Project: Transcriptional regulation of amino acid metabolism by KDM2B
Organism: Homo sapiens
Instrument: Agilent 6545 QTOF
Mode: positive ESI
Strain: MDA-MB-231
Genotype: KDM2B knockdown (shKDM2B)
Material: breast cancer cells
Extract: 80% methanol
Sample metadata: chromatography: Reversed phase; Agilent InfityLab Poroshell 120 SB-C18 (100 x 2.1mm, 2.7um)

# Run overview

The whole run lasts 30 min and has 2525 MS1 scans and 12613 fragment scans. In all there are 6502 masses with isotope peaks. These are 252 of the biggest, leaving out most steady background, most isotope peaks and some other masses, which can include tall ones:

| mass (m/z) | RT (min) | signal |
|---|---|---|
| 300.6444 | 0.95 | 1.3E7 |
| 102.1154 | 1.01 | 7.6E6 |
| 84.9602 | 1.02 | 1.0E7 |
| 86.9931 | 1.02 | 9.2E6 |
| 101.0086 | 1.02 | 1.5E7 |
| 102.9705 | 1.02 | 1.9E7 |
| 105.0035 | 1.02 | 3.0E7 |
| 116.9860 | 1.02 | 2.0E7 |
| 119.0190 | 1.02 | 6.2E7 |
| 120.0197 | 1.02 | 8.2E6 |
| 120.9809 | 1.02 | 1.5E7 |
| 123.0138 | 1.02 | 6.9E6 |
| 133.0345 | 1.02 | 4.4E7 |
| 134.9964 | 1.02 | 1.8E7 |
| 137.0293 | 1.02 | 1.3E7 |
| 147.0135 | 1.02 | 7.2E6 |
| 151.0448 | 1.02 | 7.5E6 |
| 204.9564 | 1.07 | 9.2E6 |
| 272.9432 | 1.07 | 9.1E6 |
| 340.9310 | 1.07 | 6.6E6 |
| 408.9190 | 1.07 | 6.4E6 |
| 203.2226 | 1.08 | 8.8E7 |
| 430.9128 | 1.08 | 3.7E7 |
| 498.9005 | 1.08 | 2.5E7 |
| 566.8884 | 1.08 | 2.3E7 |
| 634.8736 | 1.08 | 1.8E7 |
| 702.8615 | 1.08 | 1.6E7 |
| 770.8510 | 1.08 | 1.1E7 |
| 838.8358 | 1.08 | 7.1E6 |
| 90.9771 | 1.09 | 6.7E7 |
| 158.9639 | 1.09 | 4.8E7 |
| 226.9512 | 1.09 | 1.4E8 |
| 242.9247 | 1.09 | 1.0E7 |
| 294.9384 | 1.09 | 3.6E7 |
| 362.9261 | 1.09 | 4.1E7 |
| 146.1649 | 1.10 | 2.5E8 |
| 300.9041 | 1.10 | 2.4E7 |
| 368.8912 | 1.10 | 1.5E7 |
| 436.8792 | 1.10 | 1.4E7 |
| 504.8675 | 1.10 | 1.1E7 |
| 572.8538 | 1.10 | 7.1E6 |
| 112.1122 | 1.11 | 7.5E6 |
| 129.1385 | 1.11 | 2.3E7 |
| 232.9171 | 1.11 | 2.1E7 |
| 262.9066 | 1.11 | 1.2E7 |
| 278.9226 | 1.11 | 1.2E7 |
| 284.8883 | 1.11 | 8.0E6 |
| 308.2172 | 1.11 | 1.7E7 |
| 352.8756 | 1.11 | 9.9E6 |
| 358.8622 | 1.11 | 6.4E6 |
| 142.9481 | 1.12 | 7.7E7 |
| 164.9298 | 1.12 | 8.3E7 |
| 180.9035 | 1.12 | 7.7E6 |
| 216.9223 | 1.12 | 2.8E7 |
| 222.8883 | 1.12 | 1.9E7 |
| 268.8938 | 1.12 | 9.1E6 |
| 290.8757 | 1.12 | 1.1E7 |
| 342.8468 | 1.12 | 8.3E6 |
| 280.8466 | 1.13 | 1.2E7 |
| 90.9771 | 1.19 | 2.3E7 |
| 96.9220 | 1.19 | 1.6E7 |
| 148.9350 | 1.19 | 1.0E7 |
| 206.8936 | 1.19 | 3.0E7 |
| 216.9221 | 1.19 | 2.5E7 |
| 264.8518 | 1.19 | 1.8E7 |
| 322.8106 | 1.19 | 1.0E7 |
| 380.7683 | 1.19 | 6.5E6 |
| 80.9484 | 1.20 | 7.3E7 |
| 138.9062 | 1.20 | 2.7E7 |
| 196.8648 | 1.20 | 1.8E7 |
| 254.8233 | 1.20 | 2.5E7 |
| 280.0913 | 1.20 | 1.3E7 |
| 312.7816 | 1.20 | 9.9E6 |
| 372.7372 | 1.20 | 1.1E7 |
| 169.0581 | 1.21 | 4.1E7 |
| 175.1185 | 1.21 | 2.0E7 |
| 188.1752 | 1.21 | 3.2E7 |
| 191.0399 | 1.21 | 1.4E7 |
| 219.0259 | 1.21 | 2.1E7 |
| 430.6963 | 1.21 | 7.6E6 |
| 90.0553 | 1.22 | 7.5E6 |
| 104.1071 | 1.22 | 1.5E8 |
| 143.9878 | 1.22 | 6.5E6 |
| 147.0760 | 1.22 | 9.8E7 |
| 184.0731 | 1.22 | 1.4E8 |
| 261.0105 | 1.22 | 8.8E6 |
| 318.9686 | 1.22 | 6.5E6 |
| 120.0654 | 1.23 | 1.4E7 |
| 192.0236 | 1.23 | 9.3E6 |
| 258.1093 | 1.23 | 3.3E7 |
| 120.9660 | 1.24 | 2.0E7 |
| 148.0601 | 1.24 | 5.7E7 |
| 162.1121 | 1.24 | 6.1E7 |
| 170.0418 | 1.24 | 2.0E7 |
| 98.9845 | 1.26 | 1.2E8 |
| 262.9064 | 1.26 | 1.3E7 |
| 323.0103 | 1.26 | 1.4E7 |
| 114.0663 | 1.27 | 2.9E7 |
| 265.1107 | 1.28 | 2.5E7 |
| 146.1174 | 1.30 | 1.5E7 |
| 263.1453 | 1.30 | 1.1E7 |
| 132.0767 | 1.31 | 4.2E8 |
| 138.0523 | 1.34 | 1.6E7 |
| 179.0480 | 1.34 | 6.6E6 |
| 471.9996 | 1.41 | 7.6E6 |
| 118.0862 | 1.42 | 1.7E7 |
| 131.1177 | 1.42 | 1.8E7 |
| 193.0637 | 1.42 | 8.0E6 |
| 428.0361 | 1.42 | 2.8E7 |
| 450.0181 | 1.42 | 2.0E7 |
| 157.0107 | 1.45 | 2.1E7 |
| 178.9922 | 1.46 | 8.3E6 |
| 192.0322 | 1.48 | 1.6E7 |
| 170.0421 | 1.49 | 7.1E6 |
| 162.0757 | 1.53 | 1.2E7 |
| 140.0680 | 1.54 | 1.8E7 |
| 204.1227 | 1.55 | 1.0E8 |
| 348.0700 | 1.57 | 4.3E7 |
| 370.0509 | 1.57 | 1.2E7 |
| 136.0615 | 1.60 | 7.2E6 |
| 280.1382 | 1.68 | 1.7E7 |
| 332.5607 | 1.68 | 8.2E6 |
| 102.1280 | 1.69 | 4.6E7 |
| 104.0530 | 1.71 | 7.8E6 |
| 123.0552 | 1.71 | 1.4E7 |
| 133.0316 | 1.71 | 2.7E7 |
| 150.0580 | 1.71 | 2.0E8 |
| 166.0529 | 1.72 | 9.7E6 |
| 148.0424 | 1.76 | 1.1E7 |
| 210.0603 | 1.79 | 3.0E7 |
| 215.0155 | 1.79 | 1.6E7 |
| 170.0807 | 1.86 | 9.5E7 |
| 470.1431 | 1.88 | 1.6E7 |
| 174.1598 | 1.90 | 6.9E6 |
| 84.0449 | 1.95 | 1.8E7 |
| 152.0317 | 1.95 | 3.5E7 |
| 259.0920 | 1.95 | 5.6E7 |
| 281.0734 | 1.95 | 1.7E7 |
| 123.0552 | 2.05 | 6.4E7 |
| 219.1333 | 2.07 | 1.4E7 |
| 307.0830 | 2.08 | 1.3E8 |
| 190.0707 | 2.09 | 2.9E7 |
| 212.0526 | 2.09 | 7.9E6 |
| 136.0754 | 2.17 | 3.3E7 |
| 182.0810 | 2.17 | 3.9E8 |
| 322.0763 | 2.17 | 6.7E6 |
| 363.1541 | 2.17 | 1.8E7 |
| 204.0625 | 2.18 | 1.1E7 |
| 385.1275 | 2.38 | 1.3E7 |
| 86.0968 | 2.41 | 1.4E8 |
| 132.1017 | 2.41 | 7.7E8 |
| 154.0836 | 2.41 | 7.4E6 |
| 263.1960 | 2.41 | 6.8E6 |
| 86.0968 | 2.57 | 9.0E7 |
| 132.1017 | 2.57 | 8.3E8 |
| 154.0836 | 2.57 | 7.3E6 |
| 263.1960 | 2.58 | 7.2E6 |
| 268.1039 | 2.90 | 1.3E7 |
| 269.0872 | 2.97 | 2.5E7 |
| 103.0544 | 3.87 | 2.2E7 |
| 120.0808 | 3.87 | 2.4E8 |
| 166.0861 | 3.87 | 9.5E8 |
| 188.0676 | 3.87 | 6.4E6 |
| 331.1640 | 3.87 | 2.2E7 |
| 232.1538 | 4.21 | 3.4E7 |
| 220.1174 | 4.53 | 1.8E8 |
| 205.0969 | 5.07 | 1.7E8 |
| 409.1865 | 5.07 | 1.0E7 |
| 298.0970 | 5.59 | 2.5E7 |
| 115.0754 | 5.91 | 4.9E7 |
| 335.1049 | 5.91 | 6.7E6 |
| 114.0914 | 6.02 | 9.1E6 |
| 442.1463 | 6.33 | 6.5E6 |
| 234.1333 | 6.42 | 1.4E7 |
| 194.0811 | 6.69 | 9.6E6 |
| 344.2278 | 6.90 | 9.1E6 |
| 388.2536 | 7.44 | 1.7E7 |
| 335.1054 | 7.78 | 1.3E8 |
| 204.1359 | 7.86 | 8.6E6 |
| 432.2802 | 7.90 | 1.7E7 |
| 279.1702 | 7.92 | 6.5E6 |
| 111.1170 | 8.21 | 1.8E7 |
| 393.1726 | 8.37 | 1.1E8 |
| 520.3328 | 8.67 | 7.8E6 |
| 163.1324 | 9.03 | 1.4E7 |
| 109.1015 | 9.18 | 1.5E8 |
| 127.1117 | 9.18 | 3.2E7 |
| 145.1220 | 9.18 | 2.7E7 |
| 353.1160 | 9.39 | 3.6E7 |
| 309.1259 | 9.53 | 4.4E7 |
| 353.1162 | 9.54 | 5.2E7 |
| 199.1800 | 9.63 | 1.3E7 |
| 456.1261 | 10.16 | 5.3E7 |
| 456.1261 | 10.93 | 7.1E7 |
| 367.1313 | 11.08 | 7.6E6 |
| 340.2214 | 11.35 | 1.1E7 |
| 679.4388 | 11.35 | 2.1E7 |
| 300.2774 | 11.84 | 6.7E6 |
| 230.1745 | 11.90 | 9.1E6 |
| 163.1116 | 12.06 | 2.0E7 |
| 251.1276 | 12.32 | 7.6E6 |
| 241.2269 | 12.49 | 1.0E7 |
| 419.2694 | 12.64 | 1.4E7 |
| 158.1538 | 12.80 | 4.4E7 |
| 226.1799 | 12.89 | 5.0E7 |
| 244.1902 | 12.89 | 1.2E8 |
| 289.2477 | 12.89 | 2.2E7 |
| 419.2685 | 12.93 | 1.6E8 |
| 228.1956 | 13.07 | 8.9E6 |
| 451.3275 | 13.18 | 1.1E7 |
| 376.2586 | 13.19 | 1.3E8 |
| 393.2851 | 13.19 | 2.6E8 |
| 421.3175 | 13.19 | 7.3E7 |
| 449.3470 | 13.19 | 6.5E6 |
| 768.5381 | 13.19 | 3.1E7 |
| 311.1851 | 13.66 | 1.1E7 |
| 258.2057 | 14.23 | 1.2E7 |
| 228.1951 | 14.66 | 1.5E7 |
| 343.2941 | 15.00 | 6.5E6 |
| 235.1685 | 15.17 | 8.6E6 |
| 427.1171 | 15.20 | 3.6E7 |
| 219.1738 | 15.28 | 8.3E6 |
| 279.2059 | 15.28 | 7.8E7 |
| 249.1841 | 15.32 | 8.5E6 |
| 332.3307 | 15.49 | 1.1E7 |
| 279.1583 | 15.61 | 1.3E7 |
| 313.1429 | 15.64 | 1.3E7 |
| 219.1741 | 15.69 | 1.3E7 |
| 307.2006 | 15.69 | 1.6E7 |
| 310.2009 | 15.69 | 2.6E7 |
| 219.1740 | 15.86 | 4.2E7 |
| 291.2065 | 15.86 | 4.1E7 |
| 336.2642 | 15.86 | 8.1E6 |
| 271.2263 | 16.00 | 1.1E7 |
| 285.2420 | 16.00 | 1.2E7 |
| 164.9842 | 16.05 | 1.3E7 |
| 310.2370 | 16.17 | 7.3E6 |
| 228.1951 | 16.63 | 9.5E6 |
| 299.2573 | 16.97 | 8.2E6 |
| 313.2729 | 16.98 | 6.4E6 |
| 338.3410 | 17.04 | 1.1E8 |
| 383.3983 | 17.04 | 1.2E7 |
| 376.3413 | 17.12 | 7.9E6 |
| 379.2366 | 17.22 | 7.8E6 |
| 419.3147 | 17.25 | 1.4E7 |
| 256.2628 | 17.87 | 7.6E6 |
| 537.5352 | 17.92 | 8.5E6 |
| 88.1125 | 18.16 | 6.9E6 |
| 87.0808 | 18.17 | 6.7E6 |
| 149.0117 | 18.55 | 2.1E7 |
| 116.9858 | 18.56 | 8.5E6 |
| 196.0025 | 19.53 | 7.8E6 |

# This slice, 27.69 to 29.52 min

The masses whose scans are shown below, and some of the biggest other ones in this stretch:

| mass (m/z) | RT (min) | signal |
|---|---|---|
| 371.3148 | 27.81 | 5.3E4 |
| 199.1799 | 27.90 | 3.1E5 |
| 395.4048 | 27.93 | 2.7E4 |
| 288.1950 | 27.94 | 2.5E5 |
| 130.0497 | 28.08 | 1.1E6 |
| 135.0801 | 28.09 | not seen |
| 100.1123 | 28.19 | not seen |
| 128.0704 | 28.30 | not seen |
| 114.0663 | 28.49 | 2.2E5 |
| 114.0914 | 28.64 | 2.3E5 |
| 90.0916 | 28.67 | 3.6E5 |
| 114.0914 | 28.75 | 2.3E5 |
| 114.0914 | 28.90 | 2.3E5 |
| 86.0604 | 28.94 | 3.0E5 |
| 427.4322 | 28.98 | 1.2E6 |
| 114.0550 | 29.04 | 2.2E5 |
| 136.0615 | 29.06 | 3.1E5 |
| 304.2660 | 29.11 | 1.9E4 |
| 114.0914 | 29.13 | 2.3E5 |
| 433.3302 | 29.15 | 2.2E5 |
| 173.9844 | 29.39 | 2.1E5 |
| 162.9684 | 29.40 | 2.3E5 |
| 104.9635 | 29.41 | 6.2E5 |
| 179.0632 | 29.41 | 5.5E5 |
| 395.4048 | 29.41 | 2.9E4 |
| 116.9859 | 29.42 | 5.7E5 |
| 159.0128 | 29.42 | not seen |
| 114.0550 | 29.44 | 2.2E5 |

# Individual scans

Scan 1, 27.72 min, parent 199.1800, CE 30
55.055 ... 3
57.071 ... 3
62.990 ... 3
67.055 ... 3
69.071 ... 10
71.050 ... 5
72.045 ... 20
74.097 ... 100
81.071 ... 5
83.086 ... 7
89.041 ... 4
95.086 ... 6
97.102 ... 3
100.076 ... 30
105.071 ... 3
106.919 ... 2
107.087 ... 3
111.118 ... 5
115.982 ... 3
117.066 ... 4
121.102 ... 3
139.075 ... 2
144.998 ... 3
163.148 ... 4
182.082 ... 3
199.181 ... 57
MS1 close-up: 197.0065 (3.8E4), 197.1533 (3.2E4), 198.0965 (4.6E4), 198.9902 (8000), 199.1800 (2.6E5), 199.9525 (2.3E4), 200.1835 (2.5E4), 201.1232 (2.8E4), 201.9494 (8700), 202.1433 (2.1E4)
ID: Likely formula C11H22N2O ([M+H]+, ion C11H23N2O+). (p = 0.96).
Peaks: 69.071 C5H9+; 71.050 C4H7O+; 72.045 C3H6NO+; 74.097 C4H12N+; 81.071 C6H9+; 83.086 C6H11+; 95.086 C7H11+; 100.076 C5H10NO+ loss of C6H13N; 111.118 C8H15+ loss of C3H8N2O; 199.181 C11H23N2O+ precursor
Possible structures for C11H22N2O [M+H]+ (probability): 3-cyclohexyl-1,1-diethylurea, CCN(CC)C(=O)NC1CCCCC1: 0.26; something else: 0.74

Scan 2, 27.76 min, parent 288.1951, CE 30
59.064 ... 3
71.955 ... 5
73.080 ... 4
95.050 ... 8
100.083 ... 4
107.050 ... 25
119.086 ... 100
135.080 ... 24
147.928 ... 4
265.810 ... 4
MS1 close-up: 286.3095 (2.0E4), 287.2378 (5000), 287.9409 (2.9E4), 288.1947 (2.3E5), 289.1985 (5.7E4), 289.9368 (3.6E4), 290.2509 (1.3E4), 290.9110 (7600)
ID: Likely formula C18H22O2 ([M+NH4]+, ion C18H26NO2+). (p = 0.97).
Peaks: 95.050 C6H7O+; 107.050 C7H7O+; 119.086 C9H11+; 135.080 C9H11O+
Possible structures for C18H22O2 [M+NH4]+ (probability): Dicumyl peroxide, CC(C)(OOC(C)(C)c1ccccc1)c1ccccc1: 0.10; something else: 0.90

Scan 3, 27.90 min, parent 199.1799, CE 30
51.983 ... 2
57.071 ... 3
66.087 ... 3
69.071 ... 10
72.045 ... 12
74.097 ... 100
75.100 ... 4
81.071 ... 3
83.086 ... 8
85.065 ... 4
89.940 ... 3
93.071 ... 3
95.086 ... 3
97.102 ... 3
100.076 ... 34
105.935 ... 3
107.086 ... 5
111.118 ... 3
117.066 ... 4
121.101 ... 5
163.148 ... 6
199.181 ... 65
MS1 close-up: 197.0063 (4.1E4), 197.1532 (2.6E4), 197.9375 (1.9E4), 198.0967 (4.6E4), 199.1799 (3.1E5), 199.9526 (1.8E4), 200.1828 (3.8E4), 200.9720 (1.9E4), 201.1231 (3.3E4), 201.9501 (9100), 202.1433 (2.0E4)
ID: Likely formula C11H22N2O ([M+H]+, ion C11H23N2O+). (p = 0.96). Class: Organic carbonic acids and derivatives.
Peaks: 69.071 C5H9+; 72.045 C3H6NO+; 74.097 C4H12N+; 83.086 C6H11+; 85.065 C5H9O+; 100.076 C5H10NO+ loss of C6H13N; 107.086 C8H11+; 121.101 C9H13+; 199.181 C11H23N2O+ precursor
Possible structures for C11H22N2O [M+H]+ (probability): 3-cyclohexyl-1,1-diethylurea, CCN(CC)C(=O)NC1CCCCC1: 0.26; something else: 0.74

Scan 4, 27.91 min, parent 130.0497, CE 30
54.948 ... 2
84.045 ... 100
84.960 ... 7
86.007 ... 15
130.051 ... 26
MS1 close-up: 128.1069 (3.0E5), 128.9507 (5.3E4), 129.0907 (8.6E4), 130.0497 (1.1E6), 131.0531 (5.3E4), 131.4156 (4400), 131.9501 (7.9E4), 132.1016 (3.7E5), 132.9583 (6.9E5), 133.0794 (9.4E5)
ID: The ion is C5H8NO3+. (p = 0.99).
Peaks: 84.045 C4H6NO+ loss of CH2O2; 130.051 C5H8NO3+ precursor

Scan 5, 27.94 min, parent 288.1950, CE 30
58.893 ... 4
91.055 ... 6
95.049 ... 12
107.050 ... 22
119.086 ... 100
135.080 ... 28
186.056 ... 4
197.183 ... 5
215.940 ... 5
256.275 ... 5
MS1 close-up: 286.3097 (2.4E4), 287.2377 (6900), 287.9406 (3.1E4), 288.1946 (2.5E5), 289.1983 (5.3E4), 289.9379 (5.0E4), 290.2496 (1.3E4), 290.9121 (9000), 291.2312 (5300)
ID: Likely formula C18H22O2 ([M+NH4]+, ion C18H26NO2+). (p = 0.97).
Peaks: 91.055 C7H7+; 95.049 C6H7O+; 107.050 C7H7O+; 119.086 C9H11+; 135.080 C9H11O+
Possible structures for C18H22O2 [M+NH4]+ (probability): Dicumyl peroxide, CC(C)(OOC(C)(C)c1ccccc1)c1ccccc1: 0.10; something else: 0.90

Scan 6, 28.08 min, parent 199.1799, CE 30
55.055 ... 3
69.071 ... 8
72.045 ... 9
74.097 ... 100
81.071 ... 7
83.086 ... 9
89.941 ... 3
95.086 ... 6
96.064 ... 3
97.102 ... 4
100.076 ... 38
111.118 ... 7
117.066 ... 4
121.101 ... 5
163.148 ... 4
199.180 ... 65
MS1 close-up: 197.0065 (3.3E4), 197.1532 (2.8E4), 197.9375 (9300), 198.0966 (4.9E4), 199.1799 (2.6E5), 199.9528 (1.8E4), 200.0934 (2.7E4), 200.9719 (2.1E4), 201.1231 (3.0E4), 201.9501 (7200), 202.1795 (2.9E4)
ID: Likely formula C11H22N2O ([M+H]+, ion C11H23N2O+). (p = 0.96). Class: Organic carbonic acids and derivatives.
Peaks: 69.071 C5H9+; 72.045 C3H6NO+; 74.097 C4H12N+; 81.071 C6H9+; 83.086 C6H11+; 95.086 C7H11+; 100.076 C5H10NO+ loss of C6H13N; 111.118 C8H15+ loss of C3H8N2O; 121.101 C9H13+; 199.180 C11H23N2O+ precursor
Possible structures for C11H22N2O [M+H]+ (probability): 3-cyclohexyl-1,1-diethylurea, CCN(CC)C(=O)NC1CCCCC1: 0.26; something else: 0.74

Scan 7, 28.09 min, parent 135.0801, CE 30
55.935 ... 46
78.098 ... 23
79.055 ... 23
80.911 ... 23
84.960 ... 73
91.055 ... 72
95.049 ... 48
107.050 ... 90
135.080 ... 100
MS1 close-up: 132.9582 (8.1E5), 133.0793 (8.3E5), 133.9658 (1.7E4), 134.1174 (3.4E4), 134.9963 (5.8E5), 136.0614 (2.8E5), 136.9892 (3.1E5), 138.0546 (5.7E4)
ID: The ion is C9H11O+. (p = 1.00).
Peaks: 79.055 C6H7+ loss of C3H4O; 91.055 C7H7+ loss of C2H4O; 95.049 C6H7O+ loss of C3H4; 107.050 C7H7O+ loss of C2H4; 135.080 C9H11O+ precursor

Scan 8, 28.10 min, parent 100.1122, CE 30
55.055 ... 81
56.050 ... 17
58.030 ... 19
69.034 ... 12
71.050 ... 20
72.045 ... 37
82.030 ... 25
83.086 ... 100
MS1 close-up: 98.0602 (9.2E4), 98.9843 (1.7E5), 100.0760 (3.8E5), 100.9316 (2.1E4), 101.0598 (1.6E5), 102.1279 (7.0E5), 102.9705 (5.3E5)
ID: Likely formula C6H13N ([M+H]+, ion C6H14N+). (p = 0.96).
Peaks: 55.055 C4H7+ loss of C2H7N; 56.050 C3H6N+ loss of C3H8; 83.086 C6H11+ loss of NH3
Possible structures for C6H13N [M+H]+ (probability): Cyclohexylamine, NC1CCCCC1: 0.43; something else: 0.57

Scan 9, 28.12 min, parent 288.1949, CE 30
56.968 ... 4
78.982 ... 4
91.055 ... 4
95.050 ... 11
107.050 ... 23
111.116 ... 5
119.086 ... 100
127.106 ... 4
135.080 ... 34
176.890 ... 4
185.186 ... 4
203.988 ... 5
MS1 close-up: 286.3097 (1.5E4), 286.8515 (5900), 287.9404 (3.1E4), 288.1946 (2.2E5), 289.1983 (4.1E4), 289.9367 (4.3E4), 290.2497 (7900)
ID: Likely formula C18H22O2 ([M+NH4]+, ion C18H26NO2+). (p = 0.97).
Peaks: 91.055 C7H7+; 95.050 C6H7O+; 107.050 C7H7O+; 111.116 C8H15+; 119.086 C9H11+; 135.080 C9H11O+
Possible structures for C18H22O2 [M+NH4]+ (probability): Dicumyl peroxide, CC(C)(OOC(C)(C)c1ccccc1)c1ccccc1: 0.10; something else: 0.90

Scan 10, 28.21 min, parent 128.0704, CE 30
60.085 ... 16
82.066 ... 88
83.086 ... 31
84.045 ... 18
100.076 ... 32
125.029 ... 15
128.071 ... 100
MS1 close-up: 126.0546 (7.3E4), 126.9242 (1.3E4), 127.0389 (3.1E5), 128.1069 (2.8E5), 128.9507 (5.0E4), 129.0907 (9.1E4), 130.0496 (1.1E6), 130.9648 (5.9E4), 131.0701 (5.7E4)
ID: The ion is C6H10NO2+. (p = 1.00).
Peaks: 82.066 C5H8N+ loss of CH2O2; 84.045 C4H6NO+ loss of C2H4O; 100.076 C5H10NO+ loss of CO; 128.071 C6H10NO2+ precursor

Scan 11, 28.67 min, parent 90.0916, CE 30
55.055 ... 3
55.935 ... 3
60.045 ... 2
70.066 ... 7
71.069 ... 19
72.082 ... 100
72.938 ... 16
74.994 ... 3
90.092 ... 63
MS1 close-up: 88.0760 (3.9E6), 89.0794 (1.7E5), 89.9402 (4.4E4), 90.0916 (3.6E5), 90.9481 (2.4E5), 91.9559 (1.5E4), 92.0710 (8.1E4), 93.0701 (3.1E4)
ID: Likely formula C4H11NO ([M+H]+, ion C4H12NO+). (p = 0.79).
Peaks: 72.082 C4H10N+ loss of H2O; 90.092 C4H12NO+ precursor
Possible structures for C4H11NO [M+H]+ (probability): Dimethylethanolamine, CN(C)CCO: 0.29; 2-(ethylamino)ethanol, CCNCCO: 0.04; something else: 0.67

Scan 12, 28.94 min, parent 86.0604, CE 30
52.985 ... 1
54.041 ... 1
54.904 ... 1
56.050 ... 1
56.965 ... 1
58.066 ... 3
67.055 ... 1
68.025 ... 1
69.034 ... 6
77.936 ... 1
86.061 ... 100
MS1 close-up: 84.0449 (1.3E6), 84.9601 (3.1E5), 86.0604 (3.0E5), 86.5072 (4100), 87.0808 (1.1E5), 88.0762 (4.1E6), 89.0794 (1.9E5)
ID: Precursor loses NH3 to 69.034, CO to 58.066, CH2O to 56.050. Small ions: 69.034 C4H5O+, 56.050 C3H6N+.

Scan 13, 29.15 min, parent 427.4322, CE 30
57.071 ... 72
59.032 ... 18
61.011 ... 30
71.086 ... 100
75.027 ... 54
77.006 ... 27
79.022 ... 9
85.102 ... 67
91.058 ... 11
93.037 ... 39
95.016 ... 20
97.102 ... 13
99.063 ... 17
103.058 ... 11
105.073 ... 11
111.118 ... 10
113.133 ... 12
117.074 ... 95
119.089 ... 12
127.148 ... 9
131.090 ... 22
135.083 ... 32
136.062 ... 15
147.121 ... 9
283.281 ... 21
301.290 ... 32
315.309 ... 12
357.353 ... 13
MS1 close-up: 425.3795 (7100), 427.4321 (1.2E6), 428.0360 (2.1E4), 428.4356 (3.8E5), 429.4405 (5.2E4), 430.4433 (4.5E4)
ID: Small ions: 136.062 C5H6N5+, 113.133 C8H17+, 111.118 C8H15+, 97.102 C7H13+, 85.102 C6H13+, 71.086 C5H11+. Often a marker: 136.062 (protonated adenine); isomers are possible.

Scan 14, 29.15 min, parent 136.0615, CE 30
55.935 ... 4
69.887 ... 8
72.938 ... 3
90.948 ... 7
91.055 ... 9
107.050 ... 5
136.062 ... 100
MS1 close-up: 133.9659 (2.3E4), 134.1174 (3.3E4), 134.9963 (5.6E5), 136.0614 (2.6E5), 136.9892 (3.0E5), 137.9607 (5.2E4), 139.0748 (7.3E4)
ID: Tentative composition C5H6N5+. This scan alone may not settle the call.

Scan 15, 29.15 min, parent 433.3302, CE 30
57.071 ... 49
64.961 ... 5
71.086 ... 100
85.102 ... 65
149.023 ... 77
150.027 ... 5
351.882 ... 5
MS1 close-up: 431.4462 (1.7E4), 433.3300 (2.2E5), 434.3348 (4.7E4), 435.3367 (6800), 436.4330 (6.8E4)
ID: Likely formula C27H44O4 ([M+H]+, ion C27H45O4+). (p = 0.92).
Peaks: 57.071 C4H9+; 71.086 C5H11+; 85.102 C6H13+; 149.023 C8H5O3+
Possible structures for C27H44O4 [M+H]+ (probability): CC(C)CCCCCCCOC(=O)c1ccccc1C(=O)OCCCCCCC(C)C: 0.14; 2-O-decyl 1-O-nonyl benzene-1,2-dicarboxylate, CCCCCCCCCCOC(=O)c1ccccc1C(=O)OCCCCCCCCC: 0.09; something else: 0.77

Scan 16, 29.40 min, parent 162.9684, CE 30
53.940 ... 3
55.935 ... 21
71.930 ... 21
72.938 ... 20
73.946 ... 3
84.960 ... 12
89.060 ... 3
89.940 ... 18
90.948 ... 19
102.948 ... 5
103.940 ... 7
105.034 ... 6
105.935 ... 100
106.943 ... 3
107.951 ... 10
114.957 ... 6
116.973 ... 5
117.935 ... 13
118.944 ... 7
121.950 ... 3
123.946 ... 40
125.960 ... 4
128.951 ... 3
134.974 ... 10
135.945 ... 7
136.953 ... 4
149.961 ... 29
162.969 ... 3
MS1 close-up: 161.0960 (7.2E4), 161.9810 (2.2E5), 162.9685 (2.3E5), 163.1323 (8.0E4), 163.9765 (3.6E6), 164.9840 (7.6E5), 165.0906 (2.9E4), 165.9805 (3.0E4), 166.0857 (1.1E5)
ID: Reads as inorganic or metal-containing ion. (p = 0.80)

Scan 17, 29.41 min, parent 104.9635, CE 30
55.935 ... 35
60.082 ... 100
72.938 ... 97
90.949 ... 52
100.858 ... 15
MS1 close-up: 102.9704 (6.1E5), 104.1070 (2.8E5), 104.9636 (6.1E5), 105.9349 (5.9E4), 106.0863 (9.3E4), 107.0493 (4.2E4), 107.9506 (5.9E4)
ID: Probably not a sample metabolite as such: iron adduct ion, FeCH5O2+. (p = 0.97)

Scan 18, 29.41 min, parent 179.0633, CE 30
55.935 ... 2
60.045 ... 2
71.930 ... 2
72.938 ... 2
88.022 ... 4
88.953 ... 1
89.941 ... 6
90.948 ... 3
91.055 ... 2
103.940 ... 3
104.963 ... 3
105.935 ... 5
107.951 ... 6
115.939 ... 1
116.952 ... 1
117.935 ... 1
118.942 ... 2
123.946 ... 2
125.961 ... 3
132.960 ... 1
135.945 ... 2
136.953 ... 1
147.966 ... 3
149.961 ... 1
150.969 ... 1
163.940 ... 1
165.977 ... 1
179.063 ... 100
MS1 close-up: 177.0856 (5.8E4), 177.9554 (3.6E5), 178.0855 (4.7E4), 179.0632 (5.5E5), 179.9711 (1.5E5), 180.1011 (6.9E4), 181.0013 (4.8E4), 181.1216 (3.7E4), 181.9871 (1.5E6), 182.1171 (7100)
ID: Reads as inorganic or metal-containing ion. (p = 0.80)

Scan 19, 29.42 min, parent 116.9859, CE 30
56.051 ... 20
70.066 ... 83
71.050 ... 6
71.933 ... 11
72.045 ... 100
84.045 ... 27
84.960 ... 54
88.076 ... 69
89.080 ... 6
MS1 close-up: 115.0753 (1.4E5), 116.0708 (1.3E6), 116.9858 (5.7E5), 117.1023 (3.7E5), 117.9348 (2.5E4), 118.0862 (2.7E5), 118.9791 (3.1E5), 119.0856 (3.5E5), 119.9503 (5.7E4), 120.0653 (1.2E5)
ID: Precursor loses CH4O to 84.960.

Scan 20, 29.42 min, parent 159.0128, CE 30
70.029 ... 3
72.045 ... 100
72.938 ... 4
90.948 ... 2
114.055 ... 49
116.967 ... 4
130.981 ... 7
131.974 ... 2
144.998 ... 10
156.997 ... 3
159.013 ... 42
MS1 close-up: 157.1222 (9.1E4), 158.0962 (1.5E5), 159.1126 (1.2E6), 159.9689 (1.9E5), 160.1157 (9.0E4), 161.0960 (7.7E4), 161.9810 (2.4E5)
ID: Reads as inorganic or metal-containing ion. This scan alone may not settle the call. (p = 0.78)

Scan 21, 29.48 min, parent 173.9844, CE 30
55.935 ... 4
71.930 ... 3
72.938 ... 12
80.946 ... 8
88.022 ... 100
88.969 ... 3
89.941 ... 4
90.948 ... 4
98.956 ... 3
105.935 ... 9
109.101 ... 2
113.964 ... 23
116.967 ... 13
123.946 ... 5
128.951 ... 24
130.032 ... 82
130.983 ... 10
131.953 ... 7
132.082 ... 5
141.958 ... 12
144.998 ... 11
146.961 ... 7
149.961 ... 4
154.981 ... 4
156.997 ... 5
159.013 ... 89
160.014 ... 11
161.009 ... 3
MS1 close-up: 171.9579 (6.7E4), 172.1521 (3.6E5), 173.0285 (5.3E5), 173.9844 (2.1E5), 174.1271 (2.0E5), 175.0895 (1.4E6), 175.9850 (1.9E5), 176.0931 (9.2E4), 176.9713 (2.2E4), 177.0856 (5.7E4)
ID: Reads as inorganic or metal-containing ion. This scan alone may not settle the call. (p = 0.78)

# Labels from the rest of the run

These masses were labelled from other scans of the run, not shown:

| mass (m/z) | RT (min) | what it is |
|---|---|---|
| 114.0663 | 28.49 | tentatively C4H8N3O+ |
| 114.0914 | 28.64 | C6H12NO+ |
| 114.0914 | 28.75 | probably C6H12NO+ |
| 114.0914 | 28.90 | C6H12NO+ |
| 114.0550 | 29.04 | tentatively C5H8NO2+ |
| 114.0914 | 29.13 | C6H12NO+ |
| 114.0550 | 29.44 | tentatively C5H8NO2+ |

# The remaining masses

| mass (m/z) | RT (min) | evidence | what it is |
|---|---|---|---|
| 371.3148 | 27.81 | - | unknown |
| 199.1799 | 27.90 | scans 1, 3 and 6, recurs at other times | probably C11H22N2O [M+H]+ (perhaps background, or a peak's tail) |
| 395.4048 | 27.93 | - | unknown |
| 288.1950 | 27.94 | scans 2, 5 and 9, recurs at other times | probably C18H22O2 [M+NH4]+ (perhaps background, or a peak's tail) |
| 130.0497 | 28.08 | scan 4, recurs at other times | C5H8NO3+ (perhaps background, or a peak's tail) |
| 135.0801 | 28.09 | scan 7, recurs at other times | C9H11O+ (not in the survey scan, so doubtful) (perhaps background, or a peak's tail) |
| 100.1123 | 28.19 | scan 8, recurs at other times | probably C6H13N [M+H]+ (not in the survey scan, so doubtful) (perhaps background, or a peak's tail) |
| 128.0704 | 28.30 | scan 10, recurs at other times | C6H10NO2+ (not in the survey scan, so doubtful) (perhaps background, or a peak's tail) |
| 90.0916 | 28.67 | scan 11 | probably C4H11NO [M+H]+ |
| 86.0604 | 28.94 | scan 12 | unknown |
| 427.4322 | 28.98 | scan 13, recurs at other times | unknown (perhaps background, or a peak's tail) |
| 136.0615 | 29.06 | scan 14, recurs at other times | tentatively C5H6N5+ (perhaps background, or a peak's tail) |
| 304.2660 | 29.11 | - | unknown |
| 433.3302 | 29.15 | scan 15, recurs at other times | probably C27H44O4 [M+H]+ (perhaps background, or a peak's tail) |
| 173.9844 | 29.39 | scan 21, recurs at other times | probably an inorganic or metal-containing ion (perhaps background, or a peak's tail) |
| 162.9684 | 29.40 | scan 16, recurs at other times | probably an inorganic or metal-containing ion (perhaps background, or a peak's tail) |
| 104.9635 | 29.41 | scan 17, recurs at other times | probably an iron adduct ion (perhaps background, or a peak's tail) |
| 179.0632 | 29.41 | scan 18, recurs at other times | probably an inorganic or metal-containing ion (perhaps background, or a peak's tail) |
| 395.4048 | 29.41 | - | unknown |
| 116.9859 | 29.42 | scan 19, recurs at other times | unknown (perhaps background, or a peak's tail) |
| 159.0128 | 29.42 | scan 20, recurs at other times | probably an inorganic or metal-containing ion (not in the survey scan, so doubtful) (perhaps background, or a peak's tail) |